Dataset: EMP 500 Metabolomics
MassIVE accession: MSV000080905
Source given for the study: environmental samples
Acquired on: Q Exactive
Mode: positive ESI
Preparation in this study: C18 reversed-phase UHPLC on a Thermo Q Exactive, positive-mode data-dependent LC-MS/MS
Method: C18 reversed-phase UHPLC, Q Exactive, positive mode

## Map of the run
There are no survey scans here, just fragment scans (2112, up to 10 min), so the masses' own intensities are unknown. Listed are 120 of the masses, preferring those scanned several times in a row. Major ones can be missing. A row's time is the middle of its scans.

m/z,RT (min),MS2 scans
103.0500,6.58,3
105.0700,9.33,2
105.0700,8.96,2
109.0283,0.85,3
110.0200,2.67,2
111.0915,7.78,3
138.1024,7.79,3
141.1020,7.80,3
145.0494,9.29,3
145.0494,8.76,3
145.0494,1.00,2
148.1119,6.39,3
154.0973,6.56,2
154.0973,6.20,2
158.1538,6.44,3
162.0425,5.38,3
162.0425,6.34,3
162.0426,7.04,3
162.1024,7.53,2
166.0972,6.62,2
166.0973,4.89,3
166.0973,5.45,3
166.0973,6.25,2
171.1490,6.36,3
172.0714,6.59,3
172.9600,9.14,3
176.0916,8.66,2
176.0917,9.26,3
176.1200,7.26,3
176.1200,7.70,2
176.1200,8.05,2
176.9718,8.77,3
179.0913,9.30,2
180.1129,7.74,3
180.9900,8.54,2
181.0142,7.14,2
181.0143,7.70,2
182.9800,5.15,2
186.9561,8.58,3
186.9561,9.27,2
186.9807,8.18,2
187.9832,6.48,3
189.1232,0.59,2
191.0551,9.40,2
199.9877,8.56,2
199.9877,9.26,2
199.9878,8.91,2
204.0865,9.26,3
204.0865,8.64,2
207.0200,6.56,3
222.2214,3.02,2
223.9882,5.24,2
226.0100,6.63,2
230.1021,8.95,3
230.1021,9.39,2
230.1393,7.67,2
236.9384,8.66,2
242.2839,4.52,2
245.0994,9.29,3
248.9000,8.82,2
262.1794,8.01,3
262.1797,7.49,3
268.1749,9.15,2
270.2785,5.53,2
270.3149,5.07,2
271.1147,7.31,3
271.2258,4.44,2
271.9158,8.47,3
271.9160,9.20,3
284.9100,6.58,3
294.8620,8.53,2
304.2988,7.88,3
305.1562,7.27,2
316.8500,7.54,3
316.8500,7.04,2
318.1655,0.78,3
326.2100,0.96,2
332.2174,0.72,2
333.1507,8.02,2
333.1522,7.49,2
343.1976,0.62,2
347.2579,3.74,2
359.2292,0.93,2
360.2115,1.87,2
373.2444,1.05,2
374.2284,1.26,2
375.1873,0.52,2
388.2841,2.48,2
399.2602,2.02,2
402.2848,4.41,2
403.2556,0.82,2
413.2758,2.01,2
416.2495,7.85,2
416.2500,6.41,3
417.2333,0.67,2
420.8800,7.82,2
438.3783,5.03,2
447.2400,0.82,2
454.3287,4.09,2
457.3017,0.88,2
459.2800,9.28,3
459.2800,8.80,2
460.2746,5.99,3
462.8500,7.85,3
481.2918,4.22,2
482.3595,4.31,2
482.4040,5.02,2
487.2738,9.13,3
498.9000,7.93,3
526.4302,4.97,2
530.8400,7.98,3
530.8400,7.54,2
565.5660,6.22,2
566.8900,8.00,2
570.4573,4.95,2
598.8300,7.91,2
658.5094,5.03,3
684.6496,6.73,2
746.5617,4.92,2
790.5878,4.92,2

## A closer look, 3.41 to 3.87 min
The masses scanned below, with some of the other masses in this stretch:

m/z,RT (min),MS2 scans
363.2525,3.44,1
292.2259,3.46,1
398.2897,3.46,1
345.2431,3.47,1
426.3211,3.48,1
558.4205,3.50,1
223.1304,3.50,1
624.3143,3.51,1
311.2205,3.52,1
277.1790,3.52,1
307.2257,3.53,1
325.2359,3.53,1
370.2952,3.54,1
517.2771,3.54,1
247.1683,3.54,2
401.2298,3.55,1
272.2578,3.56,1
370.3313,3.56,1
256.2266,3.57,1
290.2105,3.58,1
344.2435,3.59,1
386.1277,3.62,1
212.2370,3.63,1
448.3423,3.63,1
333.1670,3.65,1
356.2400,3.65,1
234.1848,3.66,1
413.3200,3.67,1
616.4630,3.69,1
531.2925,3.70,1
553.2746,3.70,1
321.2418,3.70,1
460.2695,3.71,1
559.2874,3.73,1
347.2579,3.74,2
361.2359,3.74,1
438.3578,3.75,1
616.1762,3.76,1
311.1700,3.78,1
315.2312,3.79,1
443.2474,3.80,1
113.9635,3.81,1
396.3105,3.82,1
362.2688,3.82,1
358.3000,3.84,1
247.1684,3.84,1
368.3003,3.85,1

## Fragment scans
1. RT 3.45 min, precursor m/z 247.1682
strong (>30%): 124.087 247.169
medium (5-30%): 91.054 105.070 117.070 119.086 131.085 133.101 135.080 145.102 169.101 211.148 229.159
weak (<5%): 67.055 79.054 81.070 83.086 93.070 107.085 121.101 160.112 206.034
The ion is C16H23O2+. (p = 0.95).
Peak assignments:
- 247.169 = precursor
- 229.159 = C16H21O+ loss of H2O
- 211.148 = C16H19+ loss of 2 H2O
- 169.101 = C13H13+
- 145.102 = C11H13+ loss of C5H10O2
- 135.080 = C9H11O+ loss of C7H12O
- 133.101 = C10H13+ loss of C6H10O2
- 131.085 = C10H11+ loss of C6H12O2
- 119.086 = C9H11+ loss of C7H12O2
- 117.070 = C9H9+ loss of C7H14O2
- 107.085 = C8H11+ loss of C8H12O2
- 105.070 = C8H9+ loss of C8H14O2
- 91.054 = C7H7+ loss of C9H16O2
- 81.070 = C6H9+ loss of C10H14O2
- 79.054 = C6H7+ loss of C10H16O2
- 67.055 = C5H7+ loss of C11H16O2

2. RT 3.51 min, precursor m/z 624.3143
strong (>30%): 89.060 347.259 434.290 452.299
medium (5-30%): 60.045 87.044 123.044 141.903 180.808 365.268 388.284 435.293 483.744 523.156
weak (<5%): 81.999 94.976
Small ions: 123.044 C7H7O2+, 89.060 C4H9O2+, 87.044 C4H7O2+, 60.045 C2H6NO+. Often a marker: 89.060 (polyethylene glycol unit); isomers are possible. Formula candidates: C28H51NO12P+ 0.35; C33H47NNaO9+ 0.28. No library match.

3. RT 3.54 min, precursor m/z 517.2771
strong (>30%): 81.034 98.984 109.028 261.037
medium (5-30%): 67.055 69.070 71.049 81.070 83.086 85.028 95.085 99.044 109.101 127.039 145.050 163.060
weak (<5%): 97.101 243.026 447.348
Small ions: 127.039 C6H7O3+, 109.101 C8H13+, 109.028 C6H5O2+, 99.044 C5H7O2+, 95.085 C7H11+, 85.028 C4H5O2+, 83.086 C6H11+, 81.070 C6H9+, 81.034 C5H5O+, 71.049 C4H7O+, 69.070 C5H9+, 67.055 C5H7+. Formula candidates: C27H42NaO8+ 0.23. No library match.

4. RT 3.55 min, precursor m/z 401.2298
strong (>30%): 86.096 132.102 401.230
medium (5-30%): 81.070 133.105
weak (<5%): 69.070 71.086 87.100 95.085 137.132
Small ions: 132.102 C6H14NO2+, 86.096 C5H12N+, 81.070 C6H9+. Often a marker: 86.096 (leucine or isoleucine immonium); isomers are possible. Formula: undetermined. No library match.

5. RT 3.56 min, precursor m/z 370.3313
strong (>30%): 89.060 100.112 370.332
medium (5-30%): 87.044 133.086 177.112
Ion formula probably C22H44NO3+. (p = 0.80).
Peak assignments:
- 370.332 = precursor
- 100.112 = C6H14N+
- 87.044 = C4H7O2+

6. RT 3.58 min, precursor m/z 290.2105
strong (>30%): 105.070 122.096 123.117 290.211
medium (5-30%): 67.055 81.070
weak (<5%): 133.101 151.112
Ion C18H28NO2+, likely [M+H]+ of C18H27NO2; structure open. (p = 0.85).
Peak assignments:
- 290.211 = precursor
- 123.117 = C9H15+ loss of C9H13NO2
- 122.096 = C8H12N+ loss of C10H16O2
- 105.070 = C8H9+ loss of C10H19NO2
- 81.070 = C6H9+
- 67.055 = C5H7+

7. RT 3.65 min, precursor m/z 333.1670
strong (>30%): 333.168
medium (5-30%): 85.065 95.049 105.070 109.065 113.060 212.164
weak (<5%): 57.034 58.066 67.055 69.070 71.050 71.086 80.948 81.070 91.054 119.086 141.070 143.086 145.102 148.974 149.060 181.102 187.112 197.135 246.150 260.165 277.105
Ion formula probably C17H26NaO5+. (p = 0.61).
Peak assignments:
- 333.168 = precursor
- 277.105 = C13H18NaO5+ loss of C4H8
- 187.112 = C13H15O+
- 181.102 = C14H13+
- 145.102 = C11H13+ loss of C6H13NaO5
- 143.086 = C11H11+
- 141.070 = C11H9+
- 119.086 = C9H11+
- 113.060 = C6H9O2+
- 109.065 = C7H9O+
- 105.070 = C8H9+
- 95.049 = C6H7O+
- 91.054 = C7H7+
- 85.065 = C5H9O+
- 81.070 = C6H9+
- 71.086 = C5H11+
- 71.050 = C4H7O+
- 69.070 = C5H9+
- 67.055 = C5H7+
- 57.034 = C3H5O+

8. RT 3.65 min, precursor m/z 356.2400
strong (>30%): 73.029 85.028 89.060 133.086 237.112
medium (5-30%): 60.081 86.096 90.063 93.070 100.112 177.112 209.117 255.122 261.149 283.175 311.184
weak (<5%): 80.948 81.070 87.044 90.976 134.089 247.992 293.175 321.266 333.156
Small ions: 133.086 C6H13O3+, 100.112 C6H14N+, 93.070 C7H9+, 89.060 C4H9O2+, 86.096 C5H12N+, 85.028 C4H5O2+, 73.029 C3H5O2+, 60.081 C3H10N+. Often a marker: 133.086 (polyethylene glycol unit), 89.060 (polyethylene glycol unit), 85.028 (the acylcarnitine marker); isomers are possible. Formula: undetermined. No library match.

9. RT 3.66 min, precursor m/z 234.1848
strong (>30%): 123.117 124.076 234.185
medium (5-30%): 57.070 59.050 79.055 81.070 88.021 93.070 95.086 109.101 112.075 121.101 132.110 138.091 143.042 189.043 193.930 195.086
Ion C15H24NO+, likely [M+H]+ of C15H23NO; structure open. (p = 0.78).
Possible structures for C15H23NO [M+H]+ (probability):
- CC1CCC2C(CCC3C(C)C(=O)C=CN23)C1, p=15%
- CC1=C2CC3(C)C(C)CCCC3CC2NC1=O, p=5%
- CC1CCC2(C)C(C)C3=CC(=O)NC3CC12C, p=4%
- not listed, p=76%
Peak assignments:
- 234.185 = precursor
- 138.091 = C8H12NO+ loss of C7H12
- 124.076 = C7H10NO+ loss of C8H14
- 123.117 = C9H15+ loss of C6H9NO
- 121.101 = C9H13+ loss of C6H11NO
- 112.075 = C6H10NO+ loss of C9H14
- 109.101 = C8H13+ loss of C7H11NO
- 95.086 = C7H11+ loss of C8H13NO
- 93.070 = C7H9+ loss of C8H15NO
- 81.070 = C6H9+ loss of C9H15NO
- 79.055 = C6H7+ loss of C9H17NO
- 59.050 = C3H7O+ loss of C12H17N
- 57.070 = C4H9+ loss of C11H15NO

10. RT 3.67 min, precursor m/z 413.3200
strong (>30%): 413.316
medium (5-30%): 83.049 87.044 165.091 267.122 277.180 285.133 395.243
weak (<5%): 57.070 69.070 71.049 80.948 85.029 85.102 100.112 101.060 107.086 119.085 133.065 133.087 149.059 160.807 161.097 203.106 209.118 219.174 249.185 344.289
Small ions: 133.087 C6H13O3+, 119.085 C9H11+, 107.086 C8H11+, 101.060 C5H9O2+, 100.112 C6H14N+, 87.044 C4H7O2+, 85.102 C6H13+, 85.029 C4H5O2+, 83.049 C5H7O+, 71.049 C4H7O+, 69.070 C5H9+, 57.070 C4H9+. Formula: undetermined. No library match.

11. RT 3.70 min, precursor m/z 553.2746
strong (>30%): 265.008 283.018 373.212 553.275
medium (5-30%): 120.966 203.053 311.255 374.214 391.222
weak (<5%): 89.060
Neutral losses: C6H10O5 to 391.222, C6H12O6 to 373.212. Formula: undetermined. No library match.

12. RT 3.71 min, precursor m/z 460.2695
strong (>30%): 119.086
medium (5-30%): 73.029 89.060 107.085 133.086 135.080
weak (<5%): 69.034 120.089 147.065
Ion formula probably C26H38NO6+. This ion alone may not settle the call. (p = 0.71).
Peak assignments:
- 135.080 = C9H11O+
- 119.086 = C9H11+
- 107.085 = C8H11+
- 73.029 = C3H5O2+

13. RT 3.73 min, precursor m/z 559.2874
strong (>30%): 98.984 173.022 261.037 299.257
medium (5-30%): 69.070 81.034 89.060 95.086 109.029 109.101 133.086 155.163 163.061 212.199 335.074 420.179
A weak lead: LPI 15:0, C24H47O12P, [M+H]+. (p = 0.58).
Peak assignments:
- 335.074 = C9H20O11P+
- 299.257 = C18H35O3+
- 261.037 = C6H14O9P+
- 173.022 = C3H10O6P+
- 133.086 = C6H13O3+
- 109.101 = C8H13+
- 109.029 = C6H5O2+
- 98.984 = H4O4P+
- 95.086 = C7H11+
- 89.060 = C4H9O2+
- 81.034 = C5H5O+
- 69.070 = C5H9+

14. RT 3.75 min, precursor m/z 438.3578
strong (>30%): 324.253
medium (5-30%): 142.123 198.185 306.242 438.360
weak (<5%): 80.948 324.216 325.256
Ion formula probably C26H48NO4+. (p = 0.76).
Peak assignments:
- 438.360 = precursor
- 324.253 = C19H34NO3+ loss of C7H14O
- 324.216 = C18H30NO4+ loss of C8H18
- 306.242 = C19H32NO2+ loss of C7H16O2
- 198.185 = C12H24NO+
- 142.123 = C8H16NO+

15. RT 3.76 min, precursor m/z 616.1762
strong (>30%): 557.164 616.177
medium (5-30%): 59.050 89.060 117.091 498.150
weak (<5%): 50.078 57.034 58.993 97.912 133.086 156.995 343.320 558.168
Small ions: 133.086 C6H13O3+, 117.091 C6H13O2+, 89.060 C4H9O2+, 59.050 C3H7O+, 57.034 C3H5O+. Often a marker: 89.060 (polyethylene glycol unit); isomers are possible. Formula: undetermined. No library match.

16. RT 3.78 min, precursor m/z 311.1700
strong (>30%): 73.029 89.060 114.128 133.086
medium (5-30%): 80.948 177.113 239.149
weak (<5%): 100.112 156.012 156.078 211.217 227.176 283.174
Ion C13H27O8+, likely [M+H]+ of C13H26O8; structure open. (p = 0.96). Class: Carboxylic acids and derivatives.
Possible structures for C13H26O8 [M+H]+ (probability):
- O=COCCOCCOCCOCCOCCOCCO, p=57%
- O=C(O)CCOCCOCCOCCOCCOCCO, p=3%
- not listed, p=40%
Peak assignments:
- 283.174 = C12H27O7+ loss of CO
- 239.149 = C10H23O6+ loss of C3H4O2
- 177.113 = C8H17O4+ loss of C5H10O4
- 133.086 = C6H13O3+ loss of C7H14O5
- 89.060 = C4H9O2+
- 73.029 = C3H5O2+

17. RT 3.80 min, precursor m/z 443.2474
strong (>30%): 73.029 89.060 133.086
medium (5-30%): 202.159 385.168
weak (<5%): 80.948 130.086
Ion C19H39O11+, likely [M+H]+ of C19H38O11; structure open. (p = 0.75).
Possible structures for C19H38O11 [M+H]+ (probability):
- O=COCCOCCOCCOCCOCCOCCOCCOCCOCCO (in silico), p=17%
- O=C(O)CCOCCOCCOCCOCCOCCOCCOCCOCCO, p=5%
- not listed, p=78%
Peak assignments:
- 133.086 = C6H13O3+
- 89.060 = C4H9O2+
- 73.029 = C3H5O2+

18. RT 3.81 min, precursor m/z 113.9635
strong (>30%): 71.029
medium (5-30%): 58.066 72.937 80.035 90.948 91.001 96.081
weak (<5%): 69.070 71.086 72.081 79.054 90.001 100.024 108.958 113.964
Formula: undetermined. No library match.

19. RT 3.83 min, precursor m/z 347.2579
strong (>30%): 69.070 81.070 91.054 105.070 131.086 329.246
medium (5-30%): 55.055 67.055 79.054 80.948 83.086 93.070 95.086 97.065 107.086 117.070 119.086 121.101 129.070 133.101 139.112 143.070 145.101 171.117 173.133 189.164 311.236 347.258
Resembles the [M+H]+ spectrum of Dihydrotestosterone (CC12CCC3C(CCC4CC(=O)CCC43C)C1CCC2O, m/z 291.2319); the precursor differs by +C3H4O. Likely C22H34O3, observed as [M+H]+. The scaffold is a hypothesis.
Peak assignments:
- 347.258 = precursor
- 173.133 = C13H17+ loss of C9H18O3
- 171.117 = C13H15+ loss of C9H20O3
- 145.101 = C11H13+
- 139.112 = C9H15O+
- 133.101 = C10H13+
- 131.086 = C10H11+
- 129.070 = C10H9+
- 121.101 = C9H13+
- 119.086 = C9H11+
- 117.070 = C9H9+
- 107.086 = C8H11+
- 105.070 = C8H9+
- 97.065 = C6H9O+
- 95.086 = C7H11+
- 93.070 = C7H9+
- 91.054 = C7H7+
- 83.086 = C6H11+
- 81.070 = C6H9+
- 79.054 = C6H7+
- 69.070 = C5H9+
- 67.055 = C5H7+
- 55.055 = C4H7+

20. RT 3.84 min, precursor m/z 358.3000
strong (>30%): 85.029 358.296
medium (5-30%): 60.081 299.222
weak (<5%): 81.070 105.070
Small ions: 85.029 C4H5O2+, 60.081 C3H10N+. Often a marker: 85.029 (the acylcarnitine marker); isomers are possible. Formula: undetermined. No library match.

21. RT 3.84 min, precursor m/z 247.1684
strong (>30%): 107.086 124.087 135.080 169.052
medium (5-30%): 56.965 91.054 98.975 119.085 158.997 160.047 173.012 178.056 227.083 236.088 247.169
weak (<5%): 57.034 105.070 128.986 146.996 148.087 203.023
The ion is C16H23O2+. This scan alone may not settle the call.

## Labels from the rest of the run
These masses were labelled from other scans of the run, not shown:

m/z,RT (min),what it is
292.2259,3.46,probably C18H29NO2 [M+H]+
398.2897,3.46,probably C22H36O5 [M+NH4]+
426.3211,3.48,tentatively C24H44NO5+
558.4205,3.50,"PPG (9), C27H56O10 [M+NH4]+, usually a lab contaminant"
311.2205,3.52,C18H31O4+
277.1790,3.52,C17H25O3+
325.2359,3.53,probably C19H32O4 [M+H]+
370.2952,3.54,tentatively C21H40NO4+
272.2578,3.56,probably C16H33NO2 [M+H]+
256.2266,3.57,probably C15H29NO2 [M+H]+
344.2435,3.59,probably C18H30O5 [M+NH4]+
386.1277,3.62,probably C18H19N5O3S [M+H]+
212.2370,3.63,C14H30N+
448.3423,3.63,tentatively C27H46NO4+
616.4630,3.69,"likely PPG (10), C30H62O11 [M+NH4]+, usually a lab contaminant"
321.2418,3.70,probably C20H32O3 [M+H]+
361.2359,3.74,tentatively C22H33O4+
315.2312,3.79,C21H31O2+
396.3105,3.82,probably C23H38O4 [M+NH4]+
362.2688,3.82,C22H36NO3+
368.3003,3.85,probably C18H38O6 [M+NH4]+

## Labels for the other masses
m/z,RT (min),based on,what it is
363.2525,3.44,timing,probably [M+H-H2O]+ of the molecule that gives 398.2897 (C22H36O5)
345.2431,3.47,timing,probably [M+H-2H2O]+ of the molecule that gives 398.2897 (C22H36O5)
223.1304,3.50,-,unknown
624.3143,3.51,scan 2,unknown
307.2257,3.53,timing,probably [M+H-H2O]+ of the molecule that gives 325.2359 (C19H32O4)
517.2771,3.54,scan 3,unknown
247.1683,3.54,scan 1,C16H23O2+
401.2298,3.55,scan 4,unknown
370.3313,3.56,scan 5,tentatively C22H44NO3+
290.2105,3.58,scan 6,probably C18H27NO2 [M+H]+
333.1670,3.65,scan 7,tentatively C17H26NaO5+
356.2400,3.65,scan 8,unknown
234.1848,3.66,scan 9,probably C15H23NO [M+H]+
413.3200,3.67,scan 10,unknown
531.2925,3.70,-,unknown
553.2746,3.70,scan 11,unknown
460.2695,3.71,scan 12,tentatively C26H38NO6+
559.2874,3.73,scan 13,"tentatively LPI 15:0, C24H47O12P [M+H]+"
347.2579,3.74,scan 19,probably C22H34O3 [M+H]+
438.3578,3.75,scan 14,tentatively C26H48NO4+
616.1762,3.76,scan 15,unknown
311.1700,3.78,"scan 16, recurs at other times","probably C13H26O8 [M+H]+ (perhaps background, or a peak's tail)"
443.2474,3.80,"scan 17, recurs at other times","probably C19H38O11 [M+H]+ (perhaps background, or a peak's tail)"
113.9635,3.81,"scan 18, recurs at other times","unknown (perhaps background, or a peak's tail)"
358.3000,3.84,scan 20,unknown
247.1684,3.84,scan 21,probably C16H23O2+

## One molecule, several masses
- At 3.46 min, 3 masses probably come from one molecule, C22H36O5: 398.2897 [M+NH4]+, 363.2525 [M+H-H2O]+ and 345.2431 [M+H-2H2O]+.
- At 3.53 min, 2 masses probably come from one molecule, C19H32O4: 325.2359 [M+H]+ and 307.2257 [M+H-H2O]+.